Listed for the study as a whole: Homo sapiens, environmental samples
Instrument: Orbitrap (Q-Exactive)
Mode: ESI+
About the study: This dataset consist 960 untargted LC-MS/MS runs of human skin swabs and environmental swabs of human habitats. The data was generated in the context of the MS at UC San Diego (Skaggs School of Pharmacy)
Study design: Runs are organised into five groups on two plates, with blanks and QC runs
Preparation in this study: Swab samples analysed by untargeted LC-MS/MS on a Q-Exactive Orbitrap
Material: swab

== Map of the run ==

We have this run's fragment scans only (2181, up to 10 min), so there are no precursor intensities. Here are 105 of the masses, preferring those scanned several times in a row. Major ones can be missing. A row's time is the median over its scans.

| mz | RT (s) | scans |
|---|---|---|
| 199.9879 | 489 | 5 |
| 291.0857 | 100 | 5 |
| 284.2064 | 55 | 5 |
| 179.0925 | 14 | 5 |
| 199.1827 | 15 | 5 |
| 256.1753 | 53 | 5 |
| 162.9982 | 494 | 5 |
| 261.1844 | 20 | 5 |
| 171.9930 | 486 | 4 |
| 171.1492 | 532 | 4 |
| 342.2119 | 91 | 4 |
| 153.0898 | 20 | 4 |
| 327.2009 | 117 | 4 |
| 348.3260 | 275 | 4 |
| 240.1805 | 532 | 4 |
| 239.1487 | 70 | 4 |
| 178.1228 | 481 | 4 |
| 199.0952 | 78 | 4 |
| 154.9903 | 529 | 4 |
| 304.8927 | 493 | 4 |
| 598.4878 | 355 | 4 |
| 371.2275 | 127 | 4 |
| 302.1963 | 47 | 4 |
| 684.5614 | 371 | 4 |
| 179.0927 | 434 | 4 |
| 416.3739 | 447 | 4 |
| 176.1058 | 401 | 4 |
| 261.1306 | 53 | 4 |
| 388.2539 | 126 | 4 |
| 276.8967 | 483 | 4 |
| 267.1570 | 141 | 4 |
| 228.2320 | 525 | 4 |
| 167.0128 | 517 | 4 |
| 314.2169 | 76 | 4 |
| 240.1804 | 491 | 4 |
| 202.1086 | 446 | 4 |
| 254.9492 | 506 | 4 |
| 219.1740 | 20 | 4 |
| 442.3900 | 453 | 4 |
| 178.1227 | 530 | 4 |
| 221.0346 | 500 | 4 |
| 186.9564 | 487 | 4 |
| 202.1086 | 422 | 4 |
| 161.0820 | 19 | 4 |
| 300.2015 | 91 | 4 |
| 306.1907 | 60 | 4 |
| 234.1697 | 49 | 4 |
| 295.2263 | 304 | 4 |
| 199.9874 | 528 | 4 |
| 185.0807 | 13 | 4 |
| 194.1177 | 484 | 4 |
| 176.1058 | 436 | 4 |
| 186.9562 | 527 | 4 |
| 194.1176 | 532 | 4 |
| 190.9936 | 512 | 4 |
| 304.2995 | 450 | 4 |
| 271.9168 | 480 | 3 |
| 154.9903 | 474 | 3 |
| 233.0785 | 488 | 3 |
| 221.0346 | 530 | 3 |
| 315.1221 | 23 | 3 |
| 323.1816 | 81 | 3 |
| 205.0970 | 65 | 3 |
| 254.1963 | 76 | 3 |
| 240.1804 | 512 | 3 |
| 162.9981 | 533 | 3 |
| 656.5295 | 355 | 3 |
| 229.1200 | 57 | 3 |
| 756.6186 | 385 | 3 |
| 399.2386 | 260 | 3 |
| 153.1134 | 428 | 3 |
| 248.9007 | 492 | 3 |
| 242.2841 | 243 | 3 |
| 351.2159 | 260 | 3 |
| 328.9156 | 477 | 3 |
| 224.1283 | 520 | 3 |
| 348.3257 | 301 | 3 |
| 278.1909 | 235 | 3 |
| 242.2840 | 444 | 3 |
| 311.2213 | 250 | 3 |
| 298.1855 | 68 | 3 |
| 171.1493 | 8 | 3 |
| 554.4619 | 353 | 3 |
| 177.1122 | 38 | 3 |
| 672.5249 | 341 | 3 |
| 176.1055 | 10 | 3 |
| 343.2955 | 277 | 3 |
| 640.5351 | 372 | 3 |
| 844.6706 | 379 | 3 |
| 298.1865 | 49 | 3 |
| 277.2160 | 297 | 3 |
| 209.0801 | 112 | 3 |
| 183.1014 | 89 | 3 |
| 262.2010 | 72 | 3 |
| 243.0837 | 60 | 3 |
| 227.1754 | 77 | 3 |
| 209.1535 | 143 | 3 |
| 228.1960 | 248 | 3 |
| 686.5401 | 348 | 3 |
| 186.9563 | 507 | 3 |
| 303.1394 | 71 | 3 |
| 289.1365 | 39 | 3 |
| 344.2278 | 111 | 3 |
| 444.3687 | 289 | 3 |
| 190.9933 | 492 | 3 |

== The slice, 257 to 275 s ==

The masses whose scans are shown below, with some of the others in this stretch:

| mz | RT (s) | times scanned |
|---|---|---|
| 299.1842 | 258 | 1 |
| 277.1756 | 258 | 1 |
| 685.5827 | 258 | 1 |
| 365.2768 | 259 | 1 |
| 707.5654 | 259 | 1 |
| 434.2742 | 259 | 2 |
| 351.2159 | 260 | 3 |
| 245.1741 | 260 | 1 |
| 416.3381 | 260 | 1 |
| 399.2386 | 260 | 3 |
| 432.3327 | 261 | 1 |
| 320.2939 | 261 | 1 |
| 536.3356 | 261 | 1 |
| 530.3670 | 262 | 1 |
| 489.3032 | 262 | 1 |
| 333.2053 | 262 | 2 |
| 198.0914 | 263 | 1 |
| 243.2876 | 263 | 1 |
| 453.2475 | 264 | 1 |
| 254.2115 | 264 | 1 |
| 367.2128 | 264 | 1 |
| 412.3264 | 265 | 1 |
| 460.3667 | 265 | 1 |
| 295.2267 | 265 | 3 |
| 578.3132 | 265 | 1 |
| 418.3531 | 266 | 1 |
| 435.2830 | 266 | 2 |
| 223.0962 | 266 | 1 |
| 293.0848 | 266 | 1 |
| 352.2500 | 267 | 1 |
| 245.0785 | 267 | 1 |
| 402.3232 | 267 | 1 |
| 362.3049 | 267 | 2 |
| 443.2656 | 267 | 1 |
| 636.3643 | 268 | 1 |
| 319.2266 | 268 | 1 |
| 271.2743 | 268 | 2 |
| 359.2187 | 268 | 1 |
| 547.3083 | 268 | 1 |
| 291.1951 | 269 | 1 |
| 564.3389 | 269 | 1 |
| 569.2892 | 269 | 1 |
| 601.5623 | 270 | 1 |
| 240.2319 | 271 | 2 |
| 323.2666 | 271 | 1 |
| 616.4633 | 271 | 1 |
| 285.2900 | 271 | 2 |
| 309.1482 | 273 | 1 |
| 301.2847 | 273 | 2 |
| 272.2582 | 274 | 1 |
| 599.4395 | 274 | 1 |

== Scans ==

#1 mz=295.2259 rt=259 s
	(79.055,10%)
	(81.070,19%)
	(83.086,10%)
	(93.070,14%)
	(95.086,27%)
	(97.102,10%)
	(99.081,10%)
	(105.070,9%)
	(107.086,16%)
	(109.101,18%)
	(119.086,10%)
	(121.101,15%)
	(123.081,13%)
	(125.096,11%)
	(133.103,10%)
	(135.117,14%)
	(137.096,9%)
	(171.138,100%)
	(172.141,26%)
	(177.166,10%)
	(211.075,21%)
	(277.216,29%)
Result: Peaks explained: 277.216 C18H29O2+, 171.138 C10H19O2+, 95.086 C7H11+, 81.070 C6H9+. Composition C18H31O3+; not identified further.

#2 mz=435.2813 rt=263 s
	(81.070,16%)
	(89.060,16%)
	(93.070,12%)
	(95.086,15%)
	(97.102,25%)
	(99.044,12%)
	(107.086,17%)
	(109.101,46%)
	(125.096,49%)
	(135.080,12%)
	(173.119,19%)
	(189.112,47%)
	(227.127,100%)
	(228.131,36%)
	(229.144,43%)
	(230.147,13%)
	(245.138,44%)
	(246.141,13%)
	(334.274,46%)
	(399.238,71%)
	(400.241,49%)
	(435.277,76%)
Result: By mass alone: 109.101 C8H13+, 107.086 C8H11+, 97.102 C7H13+, 89.060 C4H9O2+, 81.070 C6H9+. No confident formula. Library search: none.

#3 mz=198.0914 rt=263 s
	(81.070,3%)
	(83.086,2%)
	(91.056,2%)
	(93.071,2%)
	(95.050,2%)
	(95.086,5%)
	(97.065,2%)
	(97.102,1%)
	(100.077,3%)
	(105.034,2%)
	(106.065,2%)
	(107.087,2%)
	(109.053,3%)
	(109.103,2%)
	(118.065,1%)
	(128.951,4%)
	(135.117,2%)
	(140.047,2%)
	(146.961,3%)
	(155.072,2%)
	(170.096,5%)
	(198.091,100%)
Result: Neutral losses: CO to 170.096. Composition C13H12NO+; not identified further. This scan alone may not settle the call.

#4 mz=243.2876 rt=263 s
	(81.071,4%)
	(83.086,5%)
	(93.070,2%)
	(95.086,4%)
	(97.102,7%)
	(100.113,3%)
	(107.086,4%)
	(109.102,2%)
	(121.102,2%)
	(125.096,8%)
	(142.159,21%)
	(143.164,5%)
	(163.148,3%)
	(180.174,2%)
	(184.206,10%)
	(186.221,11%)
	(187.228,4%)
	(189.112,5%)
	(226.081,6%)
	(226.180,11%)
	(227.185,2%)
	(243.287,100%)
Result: Tentative composition C16H36N+. What was isolated is the M+1 isotope of that ion.

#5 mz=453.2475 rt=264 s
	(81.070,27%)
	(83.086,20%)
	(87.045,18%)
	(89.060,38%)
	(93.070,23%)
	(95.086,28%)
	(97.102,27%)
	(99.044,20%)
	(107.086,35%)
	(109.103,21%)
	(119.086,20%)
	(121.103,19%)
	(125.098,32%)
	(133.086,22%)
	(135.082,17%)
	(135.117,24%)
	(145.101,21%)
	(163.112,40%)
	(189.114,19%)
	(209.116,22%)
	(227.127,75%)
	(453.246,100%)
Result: Possibly a dimer of the ion at 227.127. By mass alone: 107.086 C8H11+, 97.102 C7H13+, 95.086 C7H11+, 89.060 C4H9O2+, 81.070 C6H9+. No confident formula. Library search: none.

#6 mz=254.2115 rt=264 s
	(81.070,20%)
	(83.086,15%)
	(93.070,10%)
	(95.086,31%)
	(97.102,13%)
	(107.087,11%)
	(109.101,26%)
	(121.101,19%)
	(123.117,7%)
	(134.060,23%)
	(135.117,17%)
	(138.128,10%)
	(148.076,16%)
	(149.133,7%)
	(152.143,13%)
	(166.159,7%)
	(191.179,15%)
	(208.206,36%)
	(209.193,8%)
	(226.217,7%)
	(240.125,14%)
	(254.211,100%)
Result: Fragments: 208.206 C14H26N+, 109.101 C8H13+, 95.086 C7H11+. Composition C15H28NO2+; not identified further.

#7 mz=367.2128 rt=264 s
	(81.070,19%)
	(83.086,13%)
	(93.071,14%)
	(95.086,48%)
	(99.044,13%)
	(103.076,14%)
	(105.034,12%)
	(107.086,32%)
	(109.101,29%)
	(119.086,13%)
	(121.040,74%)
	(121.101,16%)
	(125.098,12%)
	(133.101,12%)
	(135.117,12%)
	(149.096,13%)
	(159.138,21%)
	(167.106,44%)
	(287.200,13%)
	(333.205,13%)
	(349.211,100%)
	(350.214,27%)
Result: C20H31O6+; most likely C20H30O6 as [M+H]+. No structure assigned. This scan alone may not settle the call.
Possible structures for C20H30O6 [M+H]+ (probability): bis(6-hydroxyhexyl) benzene-1,3-dicarboxylate, O=C(OCCCCCCO)c1cccc(C(=O)OCCCCCCO)c1: 10% | bis(6-hydroxyhexyl) benzene-1,4-dicarboxylate, O=C(OCCCCCCO)c1ccc(C(=O)OCCCCCCO)cc1: 5% | not listed: 85%

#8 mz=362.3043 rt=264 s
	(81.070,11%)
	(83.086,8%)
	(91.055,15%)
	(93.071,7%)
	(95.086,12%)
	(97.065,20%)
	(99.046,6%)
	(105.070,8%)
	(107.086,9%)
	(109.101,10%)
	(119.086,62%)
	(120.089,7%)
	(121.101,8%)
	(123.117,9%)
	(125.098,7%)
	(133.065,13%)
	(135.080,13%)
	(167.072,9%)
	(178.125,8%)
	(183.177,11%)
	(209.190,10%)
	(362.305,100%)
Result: Assigned ions: 133.065 C9H9O+, 119.086 C9H11+, 97.065 C6H9O+, 91.055 C7H7+. Tentative composition C23H40NO2+.

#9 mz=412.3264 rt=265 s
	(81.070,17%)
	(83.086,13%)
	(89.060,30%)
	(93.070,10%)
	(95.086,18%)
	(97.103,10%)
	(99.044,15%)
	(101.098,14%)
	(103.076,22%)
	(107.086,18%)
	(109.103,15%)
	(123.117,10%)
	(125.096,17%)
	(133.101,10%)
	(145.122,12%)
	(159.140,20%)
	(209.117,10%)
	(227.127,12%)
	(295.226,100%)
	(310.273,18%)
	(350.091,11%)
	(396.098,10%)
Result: By mass alone: 107.086 C8H11+, 103.076 C5H11O2+, 95.086 C7H11+, 89.060 C4H9O2+, 81.070 C6H9+. No confident formula. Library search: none.

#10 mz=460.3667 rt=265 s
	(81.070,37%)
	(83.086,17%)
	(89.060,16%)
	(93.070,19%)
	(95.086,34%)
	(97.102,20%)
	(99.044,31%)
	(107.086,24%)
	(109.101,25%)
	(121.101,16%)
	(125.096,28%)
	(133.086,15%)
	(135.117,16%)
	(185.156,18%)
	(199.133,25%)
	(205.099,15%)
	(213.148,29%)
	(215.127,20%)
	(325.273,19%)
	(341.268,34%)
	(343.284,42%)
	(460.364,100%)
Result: By mass alone: 109.101 C8H13+, 107.086 C8H11+, 99.044 C5H7O2+, 95.086 C7H11+, 81.070 C6H9+. No confident formula. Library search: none.

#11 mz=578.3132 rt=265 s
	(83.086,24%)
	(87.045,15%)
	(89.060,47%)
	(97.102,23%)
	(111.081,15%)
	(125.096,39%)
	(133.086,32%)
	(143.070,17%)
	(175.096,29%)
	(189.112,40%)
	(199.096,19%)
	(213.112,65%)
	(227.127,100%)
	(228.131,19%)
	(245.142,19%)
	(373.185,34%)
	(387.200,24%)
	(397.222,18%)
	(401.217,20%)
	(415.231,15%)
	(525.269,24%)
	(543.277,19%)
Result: Neutral losses: H2O + NH3 to 543.277. Tentative composition C27H48NO12+.

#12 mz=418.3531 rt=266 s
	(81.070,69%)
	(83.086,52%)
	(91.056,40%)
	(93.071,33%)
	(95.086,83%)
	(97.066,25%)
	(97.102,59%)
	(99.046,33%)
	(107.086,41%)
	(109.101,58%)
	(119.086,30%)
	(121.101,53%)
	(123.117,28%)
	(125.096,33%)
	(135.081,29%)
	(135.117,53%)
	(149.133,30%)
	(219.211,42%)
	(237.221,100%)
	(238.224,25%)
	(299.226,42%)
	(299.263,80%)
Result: By mass alone: 121.101 C9H13+, 109.101 C8H13+, 97.102 C7H13+, 95.086 C7H11+, 81.070 C6H9+. No confident formula. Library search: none.

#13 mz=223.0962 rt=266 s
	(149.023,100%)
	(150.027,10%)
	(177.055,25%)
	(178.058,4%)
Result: Neutral losses: C2H6O to 177.055. Fragment formulas: 177.055 C10H9O3+, 149.023 C8H5O3+. [M+H]+ of C12H14O4, probably Diethyl phthalate, CCOC(=O)c1ccccc1C(=O)OCC.
Possible structures for C12H14O4 [M+H]+ (probability): Diethyl phthalate, CCOC(=O)c1ccccc1C(=O)OCC: 86% | not listed: 14%

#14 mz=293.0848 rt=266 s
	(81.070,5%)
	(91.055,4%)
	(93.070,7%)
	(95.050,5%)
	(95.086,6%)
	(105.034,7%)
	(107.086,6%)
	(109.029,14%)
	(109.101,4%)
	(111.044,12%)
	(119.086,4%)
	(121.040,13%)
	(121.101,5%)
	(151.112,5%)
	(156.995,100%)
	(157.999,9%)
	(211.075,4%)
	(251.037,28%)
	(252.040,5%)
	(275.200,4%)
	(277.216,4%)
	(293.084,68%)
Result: Fragments: 251.037 C12H11O4S+, 156.995 C6H5O3S+, 109.029 C6H5O2+. Tentatively 4-((4-Isopropoxyphenyl)sulfonyl)phenol, CC(C)Oc1ccc(S(=O)(=O)c2ccc(O)cc2)cc1 (C15H16O4S, [M+H]+). Class: Benzene and substituted derivatives.
Possible structures for C15H16O4S [M+H]+ (probability): 4-((4-Isopropoxyphenyl)sulfonyl)phenol, CC(C)Oc1ccc(S(=O)(=O)c2ccc(O)cc2)cc1: 59% | not listed: 41%

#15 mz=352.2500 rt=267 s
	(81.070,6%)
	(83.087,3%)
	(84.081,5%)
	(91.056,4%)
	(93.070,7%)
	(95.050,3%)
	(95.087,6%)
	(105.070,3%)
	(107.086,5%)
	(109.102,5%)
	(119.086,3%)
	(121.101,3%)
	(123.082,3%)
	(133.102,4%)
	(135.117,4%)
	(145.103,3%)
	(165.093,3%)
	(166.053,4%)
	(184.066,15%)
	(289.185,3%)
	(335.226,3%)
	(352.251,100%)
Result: By mass alone: 109.102 C8H13+, 107.086 C8H11+, 93.070 C7H9+, 84.081 C5H10N+, 81.070 C6H9+. No confident formula. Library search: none.

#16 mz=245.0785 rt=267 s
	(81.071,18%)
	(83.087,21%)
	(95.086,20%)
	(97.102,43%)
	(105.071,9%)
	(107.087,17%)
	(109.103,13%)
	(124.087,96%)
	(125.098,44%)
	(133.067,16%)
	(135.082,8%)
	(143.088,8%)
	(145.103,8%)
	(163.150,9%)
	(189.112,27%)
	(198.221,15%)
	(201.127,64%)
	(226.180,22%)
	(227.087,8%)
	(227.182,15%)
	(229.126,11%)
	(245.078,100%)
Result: Elutes with scan 13, and the two masses fit one molecule, C12H14O4, as [M+H]+ there and [M+Na]+ here. That would make the ion C12H14NaO4+.

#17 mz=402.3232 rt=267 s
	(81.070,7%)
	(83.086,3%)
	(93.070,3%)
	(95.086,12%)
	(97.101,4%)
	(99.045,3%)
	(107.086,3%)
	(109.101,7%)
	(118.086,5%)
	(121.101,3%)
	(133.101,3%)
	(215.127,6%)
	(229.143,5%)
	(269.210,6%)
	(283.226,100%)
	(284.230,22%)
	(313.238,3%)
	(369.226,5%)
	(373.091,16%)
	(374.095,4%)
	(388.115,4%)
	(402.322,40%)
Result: By mass alone: 109.101 C8H13+, 95.086 C7H11+, 81.070 C6H9+. Formula candidates: C22H44NO5+, score 0.21. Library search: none.

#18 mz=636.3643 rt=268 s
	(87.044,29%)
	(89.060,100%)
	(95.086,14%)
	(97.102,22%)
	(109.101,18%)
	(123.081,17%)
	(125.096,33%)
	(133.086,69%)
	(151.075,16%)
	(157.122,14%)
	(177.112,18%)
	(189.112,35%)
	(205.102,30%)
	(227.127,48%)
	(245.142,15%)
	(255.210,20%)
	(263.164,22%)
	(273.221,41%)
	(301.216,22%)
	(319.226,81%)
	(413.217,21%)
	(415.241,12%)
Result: By mass alone: 123.081 C8H11O+, 109.101 C8H13+, 97.102 C7H13+, 89.060 C4H9O2+, 87.044 C4H7O2+. Formula candidates: C34H55NO8P+, score 0.28. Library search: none.

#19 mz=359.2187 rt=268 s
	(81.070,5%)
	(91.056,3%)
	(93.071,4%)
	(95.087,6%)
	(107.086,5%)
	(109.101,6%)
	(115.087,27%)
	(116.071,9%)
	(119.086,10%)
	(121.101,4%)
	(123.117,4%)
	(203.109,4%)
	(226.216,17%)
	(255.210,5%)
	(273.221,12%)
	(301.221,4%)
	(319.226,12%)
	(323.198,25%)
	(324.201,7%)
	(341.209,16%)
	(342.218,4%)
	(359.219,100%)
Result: Neutral losses: H2O to 341.209, 2 H2O to 323.198. Assigned product ions: 341.209 C20H30NaO3+, 119.086 C9H11+, 109.101 C8H13+. C20H32NaO4+; most likely C20H32O4 as [M+Na]+. No structure assigned.
Possible structures for C20H32O4 [M+Na]+ (probability): Prostaglandin A1, CCCCCC(O)C=CC1C=CC(=O)C1CCCCCCC(=O)O: 25% | not listed: 75%

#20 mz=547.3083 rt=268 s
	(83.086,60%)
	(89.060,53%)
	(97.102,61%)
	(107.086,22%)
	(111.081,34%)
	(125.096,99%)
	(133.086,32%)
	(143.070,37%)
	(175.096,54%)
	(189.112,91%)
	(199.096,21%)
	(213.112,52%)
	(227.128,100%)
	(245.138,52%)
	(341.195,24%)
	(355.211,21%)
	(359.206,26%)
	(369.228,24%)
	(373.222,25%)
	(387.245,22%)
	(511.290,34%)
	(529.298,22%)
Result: Neutral losses: H2O to 529.298, 2 H2O to 511.290. Assigned product ions: 227.128 C12H19O4+, 189.112 C9H17O4+, 125.096 C8H13O+, 97.102 C7H13+. Tentative composition C27H47O11+.

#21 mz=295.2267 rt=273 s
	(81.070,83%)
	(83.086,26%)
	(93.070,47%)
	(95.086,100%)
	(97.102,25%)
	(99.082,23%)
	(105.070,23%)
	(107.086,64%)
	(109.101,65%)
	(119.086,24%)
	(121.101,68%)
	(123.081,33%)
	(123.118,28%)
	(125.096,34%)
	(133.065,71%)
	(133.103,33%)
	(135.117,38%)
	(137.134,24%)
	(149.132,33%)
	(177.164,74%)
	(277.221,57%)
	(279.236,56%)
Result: Peaks explained: 177.164 C13H21+, 133.065 C9H9O+, 95.086 C7H11+, 81.070 C6H9+. Composition C18H31O3+; not identified further.

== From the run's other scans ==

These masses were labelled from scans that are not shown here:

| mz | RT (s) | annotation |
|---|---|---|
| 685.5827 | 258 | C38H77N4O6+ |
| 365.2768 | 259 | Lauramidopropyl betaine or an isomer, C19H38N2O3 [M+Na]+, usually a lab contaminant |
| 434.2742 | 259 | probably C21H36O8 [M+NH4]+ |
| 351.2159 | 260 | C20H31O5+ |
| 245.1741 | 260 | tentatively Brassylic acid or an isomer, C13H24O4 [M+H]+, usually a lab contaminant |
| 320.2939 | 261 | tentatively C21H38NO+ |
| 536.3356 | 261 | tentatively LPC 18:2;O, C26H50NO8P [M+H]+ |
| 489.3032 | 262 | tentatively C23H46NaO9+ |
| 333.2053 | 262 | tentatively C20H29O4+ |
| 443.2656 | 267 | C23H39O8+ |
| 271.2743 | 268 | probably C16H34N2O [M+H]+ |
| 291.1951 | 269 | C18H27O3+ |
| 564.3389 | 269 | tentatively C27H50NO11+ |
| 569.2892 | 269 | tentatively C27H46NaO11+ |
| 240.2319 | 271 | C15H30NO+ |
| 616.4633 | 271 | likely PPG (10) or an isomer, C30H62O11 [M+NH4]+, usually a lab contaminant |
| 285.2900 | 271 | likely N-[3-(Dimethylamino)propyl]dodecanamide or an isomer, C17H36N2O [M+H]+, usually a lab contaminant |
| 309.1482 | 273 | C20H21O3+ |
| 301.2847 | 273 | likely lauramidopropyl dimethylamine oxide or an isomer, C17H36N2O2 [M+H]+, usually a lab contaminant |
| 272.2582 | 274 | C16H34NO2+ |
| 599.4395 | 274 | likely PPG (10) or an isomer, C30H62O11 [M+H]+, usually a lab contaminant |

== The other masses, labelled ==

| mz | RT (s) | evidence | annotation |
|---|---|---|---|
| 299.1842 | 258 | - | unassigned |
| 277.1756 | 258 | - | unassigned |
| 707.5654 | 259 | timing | probably [2M+Na]+ of the molecule that gives 365.2768 (Lauramidopropyl betaine or an isomer), usually a lab contaminant |
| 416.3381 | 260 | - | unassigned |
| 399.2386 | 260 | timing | probably [M+H-H2O]+ of the molecule that gives 434.2742 (C21H36O8) |
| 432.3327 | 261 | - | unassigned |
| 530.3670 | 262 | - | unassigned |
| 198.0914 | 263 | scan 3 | probably C13H12NO+ |
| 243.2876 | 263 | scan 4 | perhaps an isotope peak of C16H36N+ |
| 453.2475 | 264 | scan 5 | unassigned |
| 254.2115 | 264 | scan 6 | C15H28NO2+ |
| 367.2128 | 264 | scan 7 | probably C20H30O6 [M+H]+ |
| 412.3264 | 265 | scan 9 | unassigned |
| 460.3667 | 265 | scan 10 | unassigned |
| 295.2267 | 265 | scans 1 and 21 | C18H31O3+ |
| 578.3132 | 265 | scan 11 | tentatively C27H48NO12+ |
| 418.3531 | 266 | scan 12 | unassigned |
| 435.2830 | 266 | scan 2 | unassigned |
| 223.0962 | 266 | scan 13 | likely Diethyl phthalate, C12H14O4 [M+H]+, usually a lab contaminant |
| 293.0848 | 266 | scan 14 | tentatively 4-((4-Isopropoxyphenyl)sulfonyl)phenol, C15H16O4S [M+H]+, usually a lab contaminant |
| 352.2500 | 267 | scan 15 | unassigned |
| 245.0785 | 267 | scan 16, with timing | probably [M+Na]+ of the molecule that gives 223.0962 (likely Diethyl phthalate), usually a lab contaminant |
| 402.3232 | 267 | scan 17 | unassigned |
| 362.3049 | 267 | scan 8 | tentatively C23H40NO2+ |
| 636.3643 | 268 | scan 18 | unassigned |
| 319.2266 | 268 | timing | probably [M+H-H2O]+ of the molecule that gives 359.2187 (C20H32O4) |
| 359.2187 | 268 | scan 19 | probably C20H32O4 [M+Na]+ |
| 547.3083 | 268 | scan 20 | tentatively C27H47O11+ |
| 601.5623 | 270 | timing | probably [2M+H]+ of the molecule that gives 301.2847 (likely lauramidopropyl dimethylamine oxide or an isomer), usually a lab contaminant |
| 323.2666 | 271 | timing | probably [M+Na]+ of the molecule that gives 301.2847 (likely lauramidopropyl dimethylamine oxide or an isomer), usually a lab contaminant |

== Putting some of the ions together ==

- At 259 s, 2 masses probably come from one molecule, Lauramidopropyl betaine or an isomer (C19H38N2O3), usually a lab contaminant: 365.2768 [M+Na]+ and 707.5654 [2M+Na]+.
- At 259 s, 2 masses probably come from one molecule, C21H36O8: 434.2742 [M+NH4]+ and 399.2386 [M+H-H2O]+.
- At 266 s, 2 masses probably come from one molecule, likely Diethyl phthalate (C12H14O4), usually a lab contaminant: 223.0962 [M+H]+ and 245.0785 [M+Na]+.
- At 268 s, 2 masses probably come from one molecule, C20H32O4: 359.2187 [M+Na]+ and 319.2266 [M+H-H2O]+.
- At 273 s, 3 masses probably come from one molecule, likely lauramidopropyl dimethylamine oxide or an isomer (C17H36N2O2), usually a lab contaminant: 301.2847 [M+H]+, 323.2666 [M+Na]+ and 601.5623 [2M+H]+.